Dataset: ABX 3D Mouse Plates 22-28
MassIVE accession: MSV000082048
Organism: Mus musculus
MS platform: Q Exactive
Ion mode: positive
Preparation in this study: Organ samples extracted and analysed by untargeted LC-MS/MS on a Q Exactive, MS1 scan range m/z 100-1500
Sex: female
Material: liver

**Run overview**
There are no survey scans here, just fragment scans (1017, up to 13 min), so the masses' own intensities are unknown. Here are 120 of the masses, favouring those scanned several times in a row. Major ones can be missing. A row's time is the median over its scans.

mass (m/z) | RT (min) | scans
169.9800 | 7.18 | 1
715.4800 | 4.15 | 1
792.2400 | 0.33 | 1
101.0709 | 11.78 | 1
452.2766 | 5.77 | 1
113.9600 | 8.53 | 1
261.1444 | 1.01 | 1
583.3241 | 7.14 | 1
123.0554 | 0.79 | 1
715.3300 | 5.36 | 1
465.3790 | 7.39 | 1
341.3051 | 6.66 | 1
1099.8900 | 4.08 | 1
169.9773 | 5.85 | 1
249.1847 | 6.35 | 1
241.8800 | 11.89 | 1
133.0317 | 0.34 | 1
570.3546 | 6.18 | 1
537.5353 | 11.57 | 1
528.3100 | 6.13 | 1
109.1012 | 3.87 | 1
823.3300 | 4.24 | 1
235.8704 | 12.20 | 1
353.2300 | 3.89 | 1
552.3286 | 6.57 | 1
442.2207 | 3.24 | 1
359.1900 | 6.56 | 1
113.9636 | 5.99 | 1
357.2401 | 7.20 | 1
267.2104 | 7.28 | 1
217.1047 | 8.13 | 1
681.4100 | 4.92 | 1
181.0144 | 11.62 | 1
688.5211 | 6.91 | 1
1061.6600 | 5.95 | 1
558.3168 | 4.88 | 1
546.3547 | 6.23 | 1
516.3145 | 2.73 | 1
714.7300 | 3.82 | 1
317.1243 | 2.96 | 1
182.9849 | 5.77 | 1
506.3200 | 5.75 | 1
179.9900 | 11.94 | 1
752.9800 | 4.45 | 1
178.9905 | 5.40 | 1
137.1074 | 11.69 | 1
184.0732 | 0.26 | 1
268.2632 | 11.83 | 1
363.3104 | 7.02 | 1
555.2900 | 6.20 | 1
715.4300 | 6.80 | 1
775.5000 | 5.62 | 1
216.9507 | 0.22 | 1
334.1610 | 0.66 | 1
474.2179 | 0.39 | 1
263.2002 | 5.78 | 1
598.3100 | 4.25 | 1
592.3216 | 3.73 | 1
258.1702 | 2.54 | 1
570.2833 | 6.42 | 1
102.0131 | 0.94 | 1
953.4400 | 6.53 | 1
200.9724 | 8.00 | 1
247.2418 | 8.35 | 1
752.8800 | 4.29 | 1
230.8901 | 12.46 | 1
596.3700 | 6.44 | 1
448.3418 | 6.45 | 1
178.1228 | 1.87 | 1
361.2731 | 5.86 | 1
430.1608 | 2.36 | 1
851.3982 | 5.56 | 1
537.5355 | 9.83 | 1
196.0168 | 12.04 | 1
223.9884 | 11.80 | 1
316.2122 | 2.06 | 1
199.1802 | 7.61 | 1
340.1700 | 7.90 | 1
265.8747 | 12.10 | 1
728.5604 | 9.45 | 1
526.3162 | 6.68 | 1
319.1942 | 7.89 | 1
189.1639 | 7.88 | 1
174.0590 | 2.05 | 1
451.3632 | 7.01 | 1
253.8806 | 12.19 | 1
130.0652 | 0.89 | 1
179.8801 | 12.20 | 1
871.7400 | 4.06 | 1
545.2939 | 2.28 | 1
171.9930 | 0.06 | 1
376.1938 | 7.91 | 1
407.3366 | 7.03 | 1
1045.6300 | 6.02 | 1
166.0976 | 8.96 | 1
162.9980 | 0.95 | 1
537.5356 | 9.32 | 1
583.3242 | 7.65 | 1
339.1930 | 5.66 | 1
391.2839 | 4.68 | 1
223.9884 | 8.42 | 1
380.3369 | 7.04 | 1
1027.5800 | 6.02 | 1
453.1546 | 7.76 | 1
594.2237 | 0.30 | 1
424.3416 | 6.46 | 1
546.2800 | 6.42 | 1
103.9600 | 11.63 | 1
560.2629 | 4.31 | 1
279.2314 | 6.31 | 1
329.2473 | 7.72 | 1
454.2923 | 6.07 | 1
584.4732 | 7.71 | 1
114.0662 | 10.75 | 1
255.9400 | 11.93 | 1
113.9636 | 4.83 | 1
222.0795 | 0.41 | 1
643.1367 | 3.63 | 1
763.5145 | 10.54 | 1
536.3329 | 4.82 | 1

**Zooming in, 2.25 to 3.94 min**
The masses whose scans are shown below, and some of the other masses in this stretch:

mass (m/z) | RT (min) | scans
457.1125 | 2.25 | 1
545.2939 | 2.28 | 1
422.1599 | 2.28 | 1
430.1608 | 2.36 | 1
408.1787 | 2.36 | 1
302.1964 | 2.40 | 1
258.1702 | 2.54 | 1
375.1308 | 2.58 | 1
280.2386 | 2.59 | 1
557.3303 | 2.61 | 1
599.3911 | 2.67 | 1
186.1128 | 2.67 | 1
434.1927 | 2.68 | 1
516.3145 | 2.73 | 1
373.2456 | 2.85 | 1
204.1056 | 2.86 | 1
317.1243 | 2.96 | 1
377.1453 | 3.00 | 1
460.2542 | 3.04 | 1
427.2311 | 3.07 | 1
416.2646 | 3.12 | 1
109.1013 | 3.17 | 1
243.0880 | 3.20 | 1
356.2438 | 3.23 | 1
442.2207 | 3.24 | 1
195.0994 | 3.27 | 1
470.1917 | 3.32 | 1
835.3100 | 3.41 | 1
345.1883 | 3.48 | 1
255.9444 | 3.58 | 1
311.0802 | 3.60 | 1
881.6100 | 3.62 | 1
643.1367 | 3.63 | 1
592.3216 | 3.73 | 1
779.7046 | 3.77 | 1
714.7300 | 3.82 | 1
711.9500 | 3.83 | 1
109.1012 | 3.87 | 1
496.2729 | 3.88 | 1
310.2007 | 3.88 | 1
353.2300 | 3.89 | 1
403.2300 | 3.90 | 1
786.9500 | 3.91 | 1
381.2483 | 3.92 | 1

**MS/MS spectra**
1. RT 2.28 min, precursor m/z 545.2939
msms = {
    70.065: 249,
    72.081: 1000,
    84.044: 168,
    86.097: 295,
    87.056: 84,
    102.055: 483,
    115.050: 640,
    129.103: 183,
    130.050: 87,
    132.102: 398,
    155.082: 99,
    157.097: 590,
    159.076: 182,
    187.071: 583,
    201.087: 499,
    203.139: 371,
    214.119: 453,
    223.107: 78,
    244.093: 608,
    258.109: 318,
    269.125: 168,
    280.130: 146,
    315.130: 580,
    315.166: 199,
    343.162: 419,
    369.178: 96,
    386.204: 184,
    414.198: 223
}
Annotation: Ion C23H41N6O9+, likely [M+H]+ of C23H40N6O9; structure open. (p = 0.85). Likely class: Carboxylic acids and derivatives.
Fragment ions:
- 70.065 C4H8N+
- 72.081 C4H10N+
- 84.044 C4H6NO+
- 86.097 C5H12N+
- 87.056 C3H7N2O+
- 102.055 C4H8NO2+
- 115.050 C4H7N2O2+
- 129.103 C6H13N2O+
- 130.050 C5H8NO3+
- 132.102 C6H14NO2+
- 155.082 C7H11N2O2+
- 157.097 C7H13N2O2+
- 159.076 C6H11N2O3+
- 187.071 C7H11N2O4+
- 201.087 C8H13N2O4+
- 203.139 C9H19N2O3+
- 214.119 C9H16N3O3+
- 223.107 C11H15N2O3+
- 244.093 C9H14N3O5+
- 258.109 C10H16N3O5+
- 269.125 C11H17N4O4+
- 280.130 C13H18N3O4+
- 315.130 C12H19N4O6+
- 343.162 C14H23N4O6+
- 369.178 C16H25N4O6+
- 386.204 C16H28N5O6+
- 414.198 C17H28N5O7+

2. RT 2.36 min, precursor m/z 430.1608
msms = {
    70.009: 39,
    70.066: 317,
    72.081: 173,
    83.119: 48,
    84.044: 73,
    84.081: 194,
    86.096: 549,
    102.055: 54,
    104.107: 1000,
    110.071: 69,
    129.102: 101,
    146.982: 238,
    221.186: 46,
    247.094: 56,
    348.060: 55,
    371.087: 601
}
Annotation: Precursor loses C3H9N to 371.087. By mass alone: 129.102 C6H13N2O+, 110.071 C5H8N3+, 104.107 C5H14NO+, 102.055 C4H8NO2+, 86.096 C5H12N+, 84.081 C5H10N+, 84.044 C4H6NO+, 72.081 C4H10N+, 70.066 C4H8N+. Possible markers: 104.107 (choline), 86.096 (leucine or isoleucine immonium), 84.081 (lysine or pipecolate immonium).

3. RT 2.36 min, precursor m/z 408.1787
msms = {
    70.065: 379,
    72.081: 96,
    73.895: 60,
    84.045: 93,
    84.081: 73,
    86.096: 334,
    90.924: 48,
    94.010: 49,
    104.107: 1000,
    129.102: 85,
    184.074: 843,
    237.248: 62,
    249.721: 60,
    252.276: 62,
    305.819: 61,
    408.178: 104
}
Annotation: By mass alone: 129.102 C6H13N2O+, 104.107 C5H14NO+, 86.096 C5H12N+, 84.081 C5H10N+, 84.045 C4H6NO+, 72.081 C4H10N+, 70.065 C4H8N+. Possible markers: 104.107 (choline), 70.065 (proline immonium). Formula candidates: C24H26NO5+ 0.15.

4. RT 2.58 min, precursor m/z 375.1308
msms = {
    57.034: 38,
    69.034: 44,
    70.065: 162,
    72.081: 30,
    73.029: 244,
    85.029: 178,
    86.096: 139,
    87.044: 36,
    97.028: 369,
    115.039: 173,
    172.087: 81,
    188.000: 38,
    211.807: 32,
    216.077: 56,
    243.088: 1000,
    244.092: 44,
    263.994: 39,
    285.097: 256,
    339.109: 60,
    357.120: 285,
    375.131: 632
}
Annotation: Ion C17H19N4O6+, likely [M+H]+ of C17H18N4O6; structure open. (p = 0.98). Likely class: Pteridines and derivatives.
Fragment ions:
- 69.034 C4H5O+
- 70.065 C4H8N+
- 73.029 C3H5O2+
- 85.029 C4H5O2+
- 86.096 C5H12N+
- 97.028 C5H5O2+
- 115.039 C5H7O3+
- 172.087 C10H10N3+
- 216.077 C11H10N3O2+
- 243.088 C12H11N4O2+
- 285.097 C11H15N3O6+•
- 339.109 C17H15N4O4+ loss of 2 H2O
- 357.120 C17H17N4O5+ loss of H2O
- 375.131 C17H19N4O6+ precursor

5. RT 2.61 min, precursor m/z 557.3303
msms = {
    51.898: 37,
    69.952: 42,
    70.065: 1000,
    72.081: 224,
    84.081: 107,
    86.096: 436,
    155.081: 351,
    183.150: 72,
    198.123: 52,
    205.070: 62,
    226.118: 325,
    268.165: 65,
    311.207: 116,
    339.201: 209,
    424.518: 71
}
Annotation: Ion formula probably C25H45N6O8+. (p = 0.78).
Fragment ions:
- 70.065 C4H8N+
- 72.081 C4H10N+
- 84.081 C5H10N+
- 86.096 C5H12N+
- 155.081 C7H11N2O2+
- 205.070 C8H13O6+
- 226.118 C10H16N3O3+
- 268.165 C13H22N3O3+
- 339.201 C15H31O8+

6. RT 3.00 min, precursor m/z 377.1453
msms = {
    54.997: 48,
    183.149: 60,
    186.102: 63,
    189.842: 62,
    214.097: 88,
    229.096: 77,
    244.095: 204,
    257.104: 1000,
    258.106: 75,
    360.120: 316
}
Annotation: Likely Riboflavin, Cc1cc2nc3c(=O)[nH]c(=O)nc-3n(CC(O)C(O)C(O)CO)c2cc1C (C17H20N4O6, [M+H]+). (p = 0.79). Likely class: Pteridines and derivatives.
Candidates for C17H20N4O6 [M+H]+, with the chance of each:
- 0.79 Riboflavin, Cc1cc2nc3c(=O)[nH]c(=O)nc-3n(CC(O)C(O)C(O)CO)c2cc1C
- 0.21 something else
Fragment ions:
- 186.102 C11H12N3+
- 214.097 C12H12N3O+
- 229.096 C13H13N2O2+
- 257.104 C13H13N4O2+ (*Cn1c2nc(=O)[nH]c(=O)c-2nc2cc(C)c(C)cc21)
- 360.120 C17H18N3O6+ loss of NH3

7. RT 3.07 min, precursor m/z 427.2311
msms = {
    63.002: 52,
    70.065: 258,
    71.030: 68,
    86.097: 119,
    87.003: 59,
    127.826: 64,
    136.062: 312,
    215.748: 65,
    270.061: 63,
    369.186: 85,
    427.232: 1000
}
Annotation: By mass alone: 136.062 C5H6N5+, 86.097 C5H12N+, 70.065 C4H8N+. Possible markers: 136.062 (protonated adenine), 86.097 (leucine or isoleucine immonium), 70.065 (proline immonium).

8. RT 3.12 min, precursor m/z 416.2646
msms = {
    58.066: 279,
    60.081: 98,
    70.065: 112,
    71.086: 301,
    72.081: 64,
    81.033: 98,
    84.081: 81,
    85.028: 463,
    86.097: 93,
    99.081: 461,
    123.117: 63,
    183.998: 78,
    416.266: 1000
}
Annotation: Formula candidates: C21H38NO7+ 0.79. Under C21H38NO7+: fragment formulas: 123.117 C9H15+, 99.081 C6H11O+, 85.028 C4H5O2+, 81.033 C5H5O+, 71.086 C5H11+.

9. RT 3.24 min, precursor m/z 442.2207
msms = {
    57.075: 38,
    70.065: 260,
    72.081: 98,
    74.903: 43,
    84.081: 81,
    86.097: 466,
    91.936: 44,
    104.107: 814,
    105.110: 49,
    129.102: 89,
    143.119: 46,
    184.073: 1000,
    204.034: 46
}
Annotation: Ion C18H37NO9P+, likely [M+H]+ of C18H36NO9P; structure open. (p = 0.87). Likely class: Glycerophospholipids.
Fragment ions:
- 70.065 C4H8N+
- 72.081 C4H10N+
- 84.081 C5H10N+
- 86.097 C5H12N+
- 104.107 C5H14NO+
- 184.073 C5H15NO4P+

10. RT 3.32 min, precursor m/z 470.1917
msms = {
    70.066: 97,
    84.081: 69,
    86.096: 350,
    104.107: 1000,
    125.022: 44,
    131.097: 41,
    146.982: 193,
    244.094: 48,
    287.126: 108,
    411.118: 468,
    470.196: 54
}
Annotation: Precursor loses C3H9N to 411.118. Formula candidates: C24H28N3O7+ 0.61. The first would be C24H27N3O7 as [M+H]+. Under C24H28N3O7+: peaks explained: 411.118 C21H19N2O7+, 244.094 C9H14N3O5+, 104.107 C5H14NO+, 86.096 C5H12N+, 84.081 C5H10N+, 70.066 C4H8N+.

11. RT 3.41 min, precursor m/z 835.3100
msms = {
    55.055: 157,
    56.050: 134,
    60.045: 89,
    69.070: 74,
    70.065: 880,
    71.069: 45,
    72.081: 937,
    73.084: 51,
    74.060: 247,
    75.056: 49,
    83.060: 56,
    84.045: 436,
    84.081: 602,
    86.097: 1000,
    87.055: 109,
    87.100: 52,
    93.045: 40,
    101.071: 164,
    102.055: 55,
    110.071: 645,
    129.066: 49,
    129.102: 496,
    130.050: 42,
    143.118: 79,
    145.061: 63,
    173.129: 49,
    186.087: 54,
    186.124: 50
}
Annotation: By mass alone: 145.061 C5H9N2O3+, 143.118 C7H15N2O+, 129.102 C6H13N2O+, 110.071 C5H8N3+, 102.055 C4H8NO2+, 101.071 C4H9N2O+, 87.055 C3H7N2O+, 86.097 C5H12N+, 84.081 C5H10N+, 84.045 C4H6NO+, 83.060 C4H7N2+, 74.060 C3H8NO+, 72.081 C4H10N+, 70.065 C4H8N+, 69.070 C5H9+, 60.045 C2H6NO+, 56.050 C3H6N+, 55.055 C4H7+. Possible markers: 110.071 (histidine immonium), 86.097 (leucine or isoleucine immonium), 84.081 (lysine or pipecolate immonium).

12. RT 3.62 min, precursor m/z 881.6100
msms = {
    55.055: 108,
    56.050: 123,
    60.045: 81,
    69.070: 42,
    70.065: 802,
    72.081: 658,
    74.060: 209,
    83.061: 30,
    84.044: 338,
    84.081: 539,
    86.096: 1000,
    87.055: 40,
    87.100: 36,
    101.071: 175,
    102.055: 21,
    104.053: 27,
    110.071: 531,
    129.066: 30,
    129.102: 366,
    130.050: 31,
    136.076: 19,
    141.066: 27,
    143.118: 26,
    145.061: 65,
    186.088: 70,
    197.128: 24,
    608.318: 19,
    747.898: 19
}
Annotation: By mass alone: 145.061 C5H9N2O3+, 129.102 C6H13N2O+, 110.071 C5H8N3+, 101.071 C4H9N2O+, 86.096 C5H12N+, 84.081 C5H10N+, 84.044 C4H6NO+, 74.060 C3H8NO+, 72.081 C4H10N+, 70.065 C4H8N+, 60.045 C2H6NO+, 56.050 C3H6N+, 55.055 C4H7+. Possible markers: 110.071 (histidine immonium), 86.096 (leucine or isoleucine immonium), 84.081 (lysine or pipecolate immonium).

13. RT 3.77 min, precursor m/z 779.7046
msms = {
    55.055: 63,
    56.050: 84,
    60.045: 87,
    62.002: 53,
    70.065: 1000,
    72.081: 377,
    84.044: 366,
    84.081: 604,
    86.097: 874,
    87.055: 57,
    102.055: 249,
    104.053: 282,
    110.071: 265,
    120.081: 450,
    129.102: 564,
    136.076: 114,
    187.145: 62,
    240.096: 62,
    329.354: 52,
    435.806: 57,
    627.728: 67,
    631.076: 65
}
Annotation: By mass alone: 136.076 C8H10NO+, 129.102 C6H13N2O+, 120.081 C8H10N+, 110.071 C5H8N3+, 102.055 C4H8NO2+, 87.055 C3H7N2O+, 86.097 C5H12N+, 84.081 C5H10N+, 84.044 C4H6NO+, 72.081 C4H10N+, 70.065 C4H8N+, 60.045 C2H6NO+, 56.050 C3H6N+, 55.055 C4H7+. Possible markers: 120.081 (phenylalanine immonium), 110.071 (histidine immonium), 86.097 (leucine or isoleucine immonium).

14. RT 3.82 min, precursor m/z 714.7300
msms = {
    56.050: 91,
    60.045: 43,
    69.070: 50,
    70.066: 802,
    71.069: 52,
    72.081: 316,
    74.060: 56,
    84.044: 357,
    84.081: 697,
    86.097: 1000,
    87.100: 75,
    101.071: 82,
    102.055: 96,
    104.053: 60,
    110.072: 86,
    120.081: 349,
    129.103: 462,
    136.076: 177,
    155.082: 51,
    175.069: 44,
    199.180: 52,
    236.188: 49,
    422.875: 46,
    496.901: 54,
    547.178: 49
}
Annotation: By mass alone: 155.082 C7H11N2O2+, 136.076 C8H10NO+, 129.103 C6H13N2O+, 120.081 C8H10N+, 110.072 C5H8N3+, 102.055 C4H8NO2+, 101.071 C4H9N2O+, 86.097 C5H12N+, 84.081 C5H10N+, 84.044 C4H6NO+, 74.060 C3H8NO+, 72.081 C4H10N+, 70.066 C4H8N+, 69.070 C5H9+, 56.050 C3H6N+. Possible markers: 136.076 (tyrosine immonium), 120.081 (phenylalanine immonium), 86.097 (leucine or isoleucine immonium).

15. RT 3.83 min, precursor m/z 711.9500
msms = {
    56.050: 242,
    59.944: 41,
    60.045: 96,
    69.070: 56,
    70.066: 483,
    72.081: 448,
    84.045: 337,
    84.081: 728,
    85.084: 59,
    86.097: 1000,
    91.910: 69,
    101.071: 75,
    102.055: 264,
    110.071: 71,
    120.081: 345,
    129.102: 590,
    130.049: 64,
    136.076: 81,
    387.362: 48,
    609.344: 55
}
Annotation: By mass alone: 136.076 C8H10NO+, 130.049 C5H8NO3+, 129.102 C6H13N2O+, 120.081 C8H10N+, 110.071 C5H8N3+, 102.055 C4H8NO2+, 101.071 C4H9N2O+, 86.097 C5H12N+, 84.081 C5H10N+, 84.045 C4H6NO+, 72.081 C4H10N+, 70.066 C4H8N+, 69.070 C5H9+, 60.045 C2H6NO+, 56.050 C3H6N+. Possible markers: 120.081 (phenylalanine immonium), 86.097 (leucine or isoleucine immonium), 84.081 (lysine or pipecolate immonium).

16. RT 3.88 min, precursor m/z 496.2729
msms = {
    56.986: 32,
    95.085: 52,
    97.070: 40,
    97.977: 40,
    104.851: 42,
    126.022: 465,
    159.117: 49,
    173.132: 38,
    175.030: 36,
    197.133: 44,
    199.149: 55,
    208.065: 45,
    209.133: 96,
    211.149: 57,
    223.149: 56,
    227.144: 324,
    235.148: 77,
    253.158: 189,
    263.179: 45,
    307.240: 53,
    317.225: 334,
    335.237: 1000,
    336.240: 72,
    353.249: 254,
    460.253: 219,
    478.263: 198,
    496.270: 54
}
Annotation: Tentatively 7-oxo-taurodeoxycholate, CC(CCC(=O)NCCS(=O)(=O)O)C1CCC2C3C(=O)CC4CC(O)CCC4(C)C3CC(O)C12C or a related isomer (C26H43NO7S, [M+H-H2O]+). (p = 0.52). Likely class: Steroids and steroid derivatives.
Candidates, with the chance of each:
- 0.28 7-oxo-taurodeoxycholate, CC(CCC(=O)NCCS(=O)(=O)O)C1CCC2C3C(=O)CC4CC(O)CCC4(C)C3CC(O)C12C as [M+H-H2O]+
- 0.09 CC(CCC(=O)NCCS(=O)(=O)O)C1CCC2C3=CCC4CC(O)CCC4(C)C3CC(=O)C21C as [M+H]+ (in silico)
- 0.63 something else
Fragment ions:
- 95.085 C7H11+
- 126.022 C2H8NO3S+
- 159.117 C12H15+
- 197.133 C15H17+
- 199.149 C15H19+
- 208.065 C7H14NO4S+
- 209.133 C16H17+
- 211.149 C16H19+
- 235.148 C18H19+
- 253.158 C18H21O+
- 263.179 C20H23+
- 335.237 C24H31O+
- 353.249 C24H33O2+
- 460.253 C26H38NO4S+ loss of 2 H2O
- 478.263 C26H40NO5S+ loss of H2O
- 496.270 C26H42NO6S+ precursor

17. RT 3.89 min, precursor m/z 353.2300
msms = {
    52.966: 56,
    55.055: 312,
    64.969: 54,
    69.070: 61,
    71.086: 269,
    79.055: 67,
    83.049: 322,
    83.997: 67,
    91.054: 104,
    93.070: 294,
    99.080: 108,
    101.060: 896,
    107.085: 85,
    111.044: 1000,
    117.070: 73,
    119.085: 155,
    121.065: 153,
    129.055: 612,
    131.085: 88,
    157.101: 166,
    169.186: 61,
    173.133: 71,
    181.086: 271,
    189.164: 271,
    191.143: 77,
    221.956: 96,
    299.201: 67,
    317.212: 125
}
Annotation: Tentatively PGI2, CCCCCC(O)C=CC1C(O)CC2OC(=CCCCC(=O)O)CC21 or a related isomer (C20H32O5, [M+H]+). (p = 0.53).
Fragment ions:
- 55.055 C4H7+
- 69.070 C5H9+
- 71.086 C5H11+
- 79.055 C6H7+
- 83.049 C5H7O+
- 91.054 C7H7+
- 93.070 C7H9+
- 99.080 C6H11O+
- 101.060 C5H9O2+
- 107.085 C8H11+
- 111.044 C6H7O2+
- 117.070 C9H9+
- 119.085 C9H11+
- 121.065 C8H9O+
- 129.055 C6H9O3+
- 131.085 C10H11+
- 157.101 C12H13+
- 173.133 C13H17+
- 181.086 C10H13O3+
- 189.164 C14H21+
- 191.143 C13H19O+
- 299.201 C20H27O2+ loss of 3 H2O
- 317.212 C20H29O3+ loss of 2 H2O

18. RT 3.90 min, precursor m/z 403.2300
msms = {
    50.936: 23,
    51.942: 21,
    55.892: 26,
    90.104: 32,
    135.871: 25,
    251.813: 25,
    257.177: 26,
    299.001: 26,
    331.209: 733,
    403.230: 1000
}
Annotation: Ion formula probably C18H36NaO8+. (p = 0.50).
Fragment ions:
- 331.209 C15H32NaO6+ loss of C3H4O2
- 403.230 C18H36NaO8+ precursor

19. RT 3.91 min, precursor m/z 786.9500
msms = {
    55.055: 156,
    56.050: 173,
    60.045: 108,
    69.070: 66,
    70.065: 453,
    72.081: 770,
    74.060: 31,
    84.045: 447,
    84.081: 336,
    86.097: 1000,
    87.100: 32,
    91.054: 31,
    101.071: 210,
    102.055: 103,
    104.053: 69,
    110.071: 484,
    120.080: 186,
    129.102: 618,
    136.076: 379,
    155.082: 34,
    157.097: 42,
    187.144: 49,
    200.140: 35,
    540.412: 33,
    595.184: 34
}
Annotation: By mass alone: 136.076 C8H10NO+, 129.102 C6H13N2O+, 120.080 C8H10N+, 110.071 C5H8N3+, 102.055 C4H8NO2+, 101.071 C4H9N2O+, 86.097 C5H12N+, 84.081 C5H10N+, 84.045 C4H6NO+, 72.081 C4H10N+, 70.065 C4H8N+, 69.070 C5H9+, 60.045 C2H6NO+, 56.050 C3H6N+, 55.055 C4H7+. Possible markers: 136.076 (tyrosine immonium), 120.080 (phenylalanine immonium), 110.071 (histidine immonium).

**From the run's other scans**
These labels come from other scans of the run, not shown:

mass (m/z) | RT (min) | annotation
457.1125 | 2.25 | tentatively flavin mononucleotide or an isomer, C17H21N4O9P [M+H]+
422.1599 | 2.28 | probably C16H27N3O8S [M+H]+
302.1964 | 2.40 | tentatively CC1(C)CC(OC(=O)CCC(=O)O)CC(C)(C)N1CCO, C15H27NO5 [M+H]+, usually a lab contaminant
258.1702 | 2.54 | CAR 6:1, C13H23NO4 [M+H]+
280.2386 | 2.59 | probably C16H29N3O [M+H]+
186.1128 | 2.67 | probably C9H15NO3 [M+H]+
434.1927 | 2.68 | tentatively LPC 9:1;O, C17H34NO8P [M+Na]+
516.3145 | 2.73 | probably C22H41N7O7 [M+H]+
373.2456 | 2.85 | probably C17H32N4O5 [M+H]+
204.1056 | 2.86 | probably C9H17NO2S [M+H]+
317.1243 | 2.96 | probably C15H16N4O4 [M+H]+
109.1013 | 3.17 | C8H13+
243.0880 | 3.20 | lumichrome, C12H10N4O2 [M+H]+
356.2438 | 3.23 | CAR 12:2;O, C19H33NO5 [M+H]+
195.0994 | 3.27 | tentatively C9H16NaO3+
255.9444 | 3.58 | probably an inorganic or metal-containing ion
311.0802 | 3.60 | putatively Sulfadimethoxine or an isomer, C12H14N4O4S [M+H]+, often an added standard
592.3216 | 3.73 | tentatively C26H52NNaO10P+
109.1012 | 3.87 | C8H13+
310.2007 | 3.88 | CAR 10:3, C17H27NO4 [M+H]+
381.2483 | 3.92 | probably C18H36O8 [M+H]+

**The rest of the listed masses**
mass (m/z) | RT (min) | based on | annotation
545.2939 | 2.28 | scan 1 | probably C23H40N6O9 [M+H]+
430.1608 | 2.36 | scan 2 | unknown
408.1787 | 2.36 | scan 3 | unknown
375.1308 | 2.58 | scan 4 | probably C17H18N4O6 [M+H]+
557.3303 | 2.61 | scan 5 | tentatively C25H45N6O8+
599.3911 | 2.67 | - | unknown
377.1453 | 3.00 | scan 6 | likely Riboflavin, C17H20N4O6 [M+H]+
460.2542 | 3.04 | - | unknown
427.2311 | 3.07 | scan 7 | unknown
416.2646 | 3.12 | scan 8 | unknown
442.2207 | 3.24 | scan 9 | probably C18H36NO9P [M+H]+
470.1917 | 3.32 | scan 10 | unknown
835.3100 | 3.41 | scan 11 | unknown
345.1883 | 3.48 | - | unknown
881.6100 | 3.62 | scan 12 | unknown
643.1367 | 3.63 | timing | probably [2M+Na]+ of the molecule that gives 311.0802 (putatively Sulfadimethoxine or an isomer), often an added standard
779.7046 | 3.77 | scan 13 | unknown
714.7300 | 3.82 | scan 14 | unknown
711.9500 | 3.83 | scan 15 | unknown
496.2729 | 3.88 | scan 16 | tentatively 7-oxo-taurodeoxycholate or an isomer, C26H43NO7S [M+H-H2O]+
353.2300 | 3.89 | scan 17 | tentatively PGI2 or an isomer, C20H32O5 [M+H]+
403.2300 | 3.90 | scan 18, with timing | probably [M+Na]+ of the molecule that gives 381.2483 (C18H36O8)
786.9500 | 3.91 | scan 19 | unknown

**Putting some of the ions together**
- At 3.60 min, 2 masses probably come from one molecule, putatively Sulfadimethoxine or an isomer (C12H14N4O4S), often an added standard: 311.0802 [M+H]+ and 643.1367 [2M+Na]+.
- At 3.92 min, 2 masses probably come from one molecule, C18H36O8: 381.2483 [M+H]+ and 403.2300 [M+Na]+.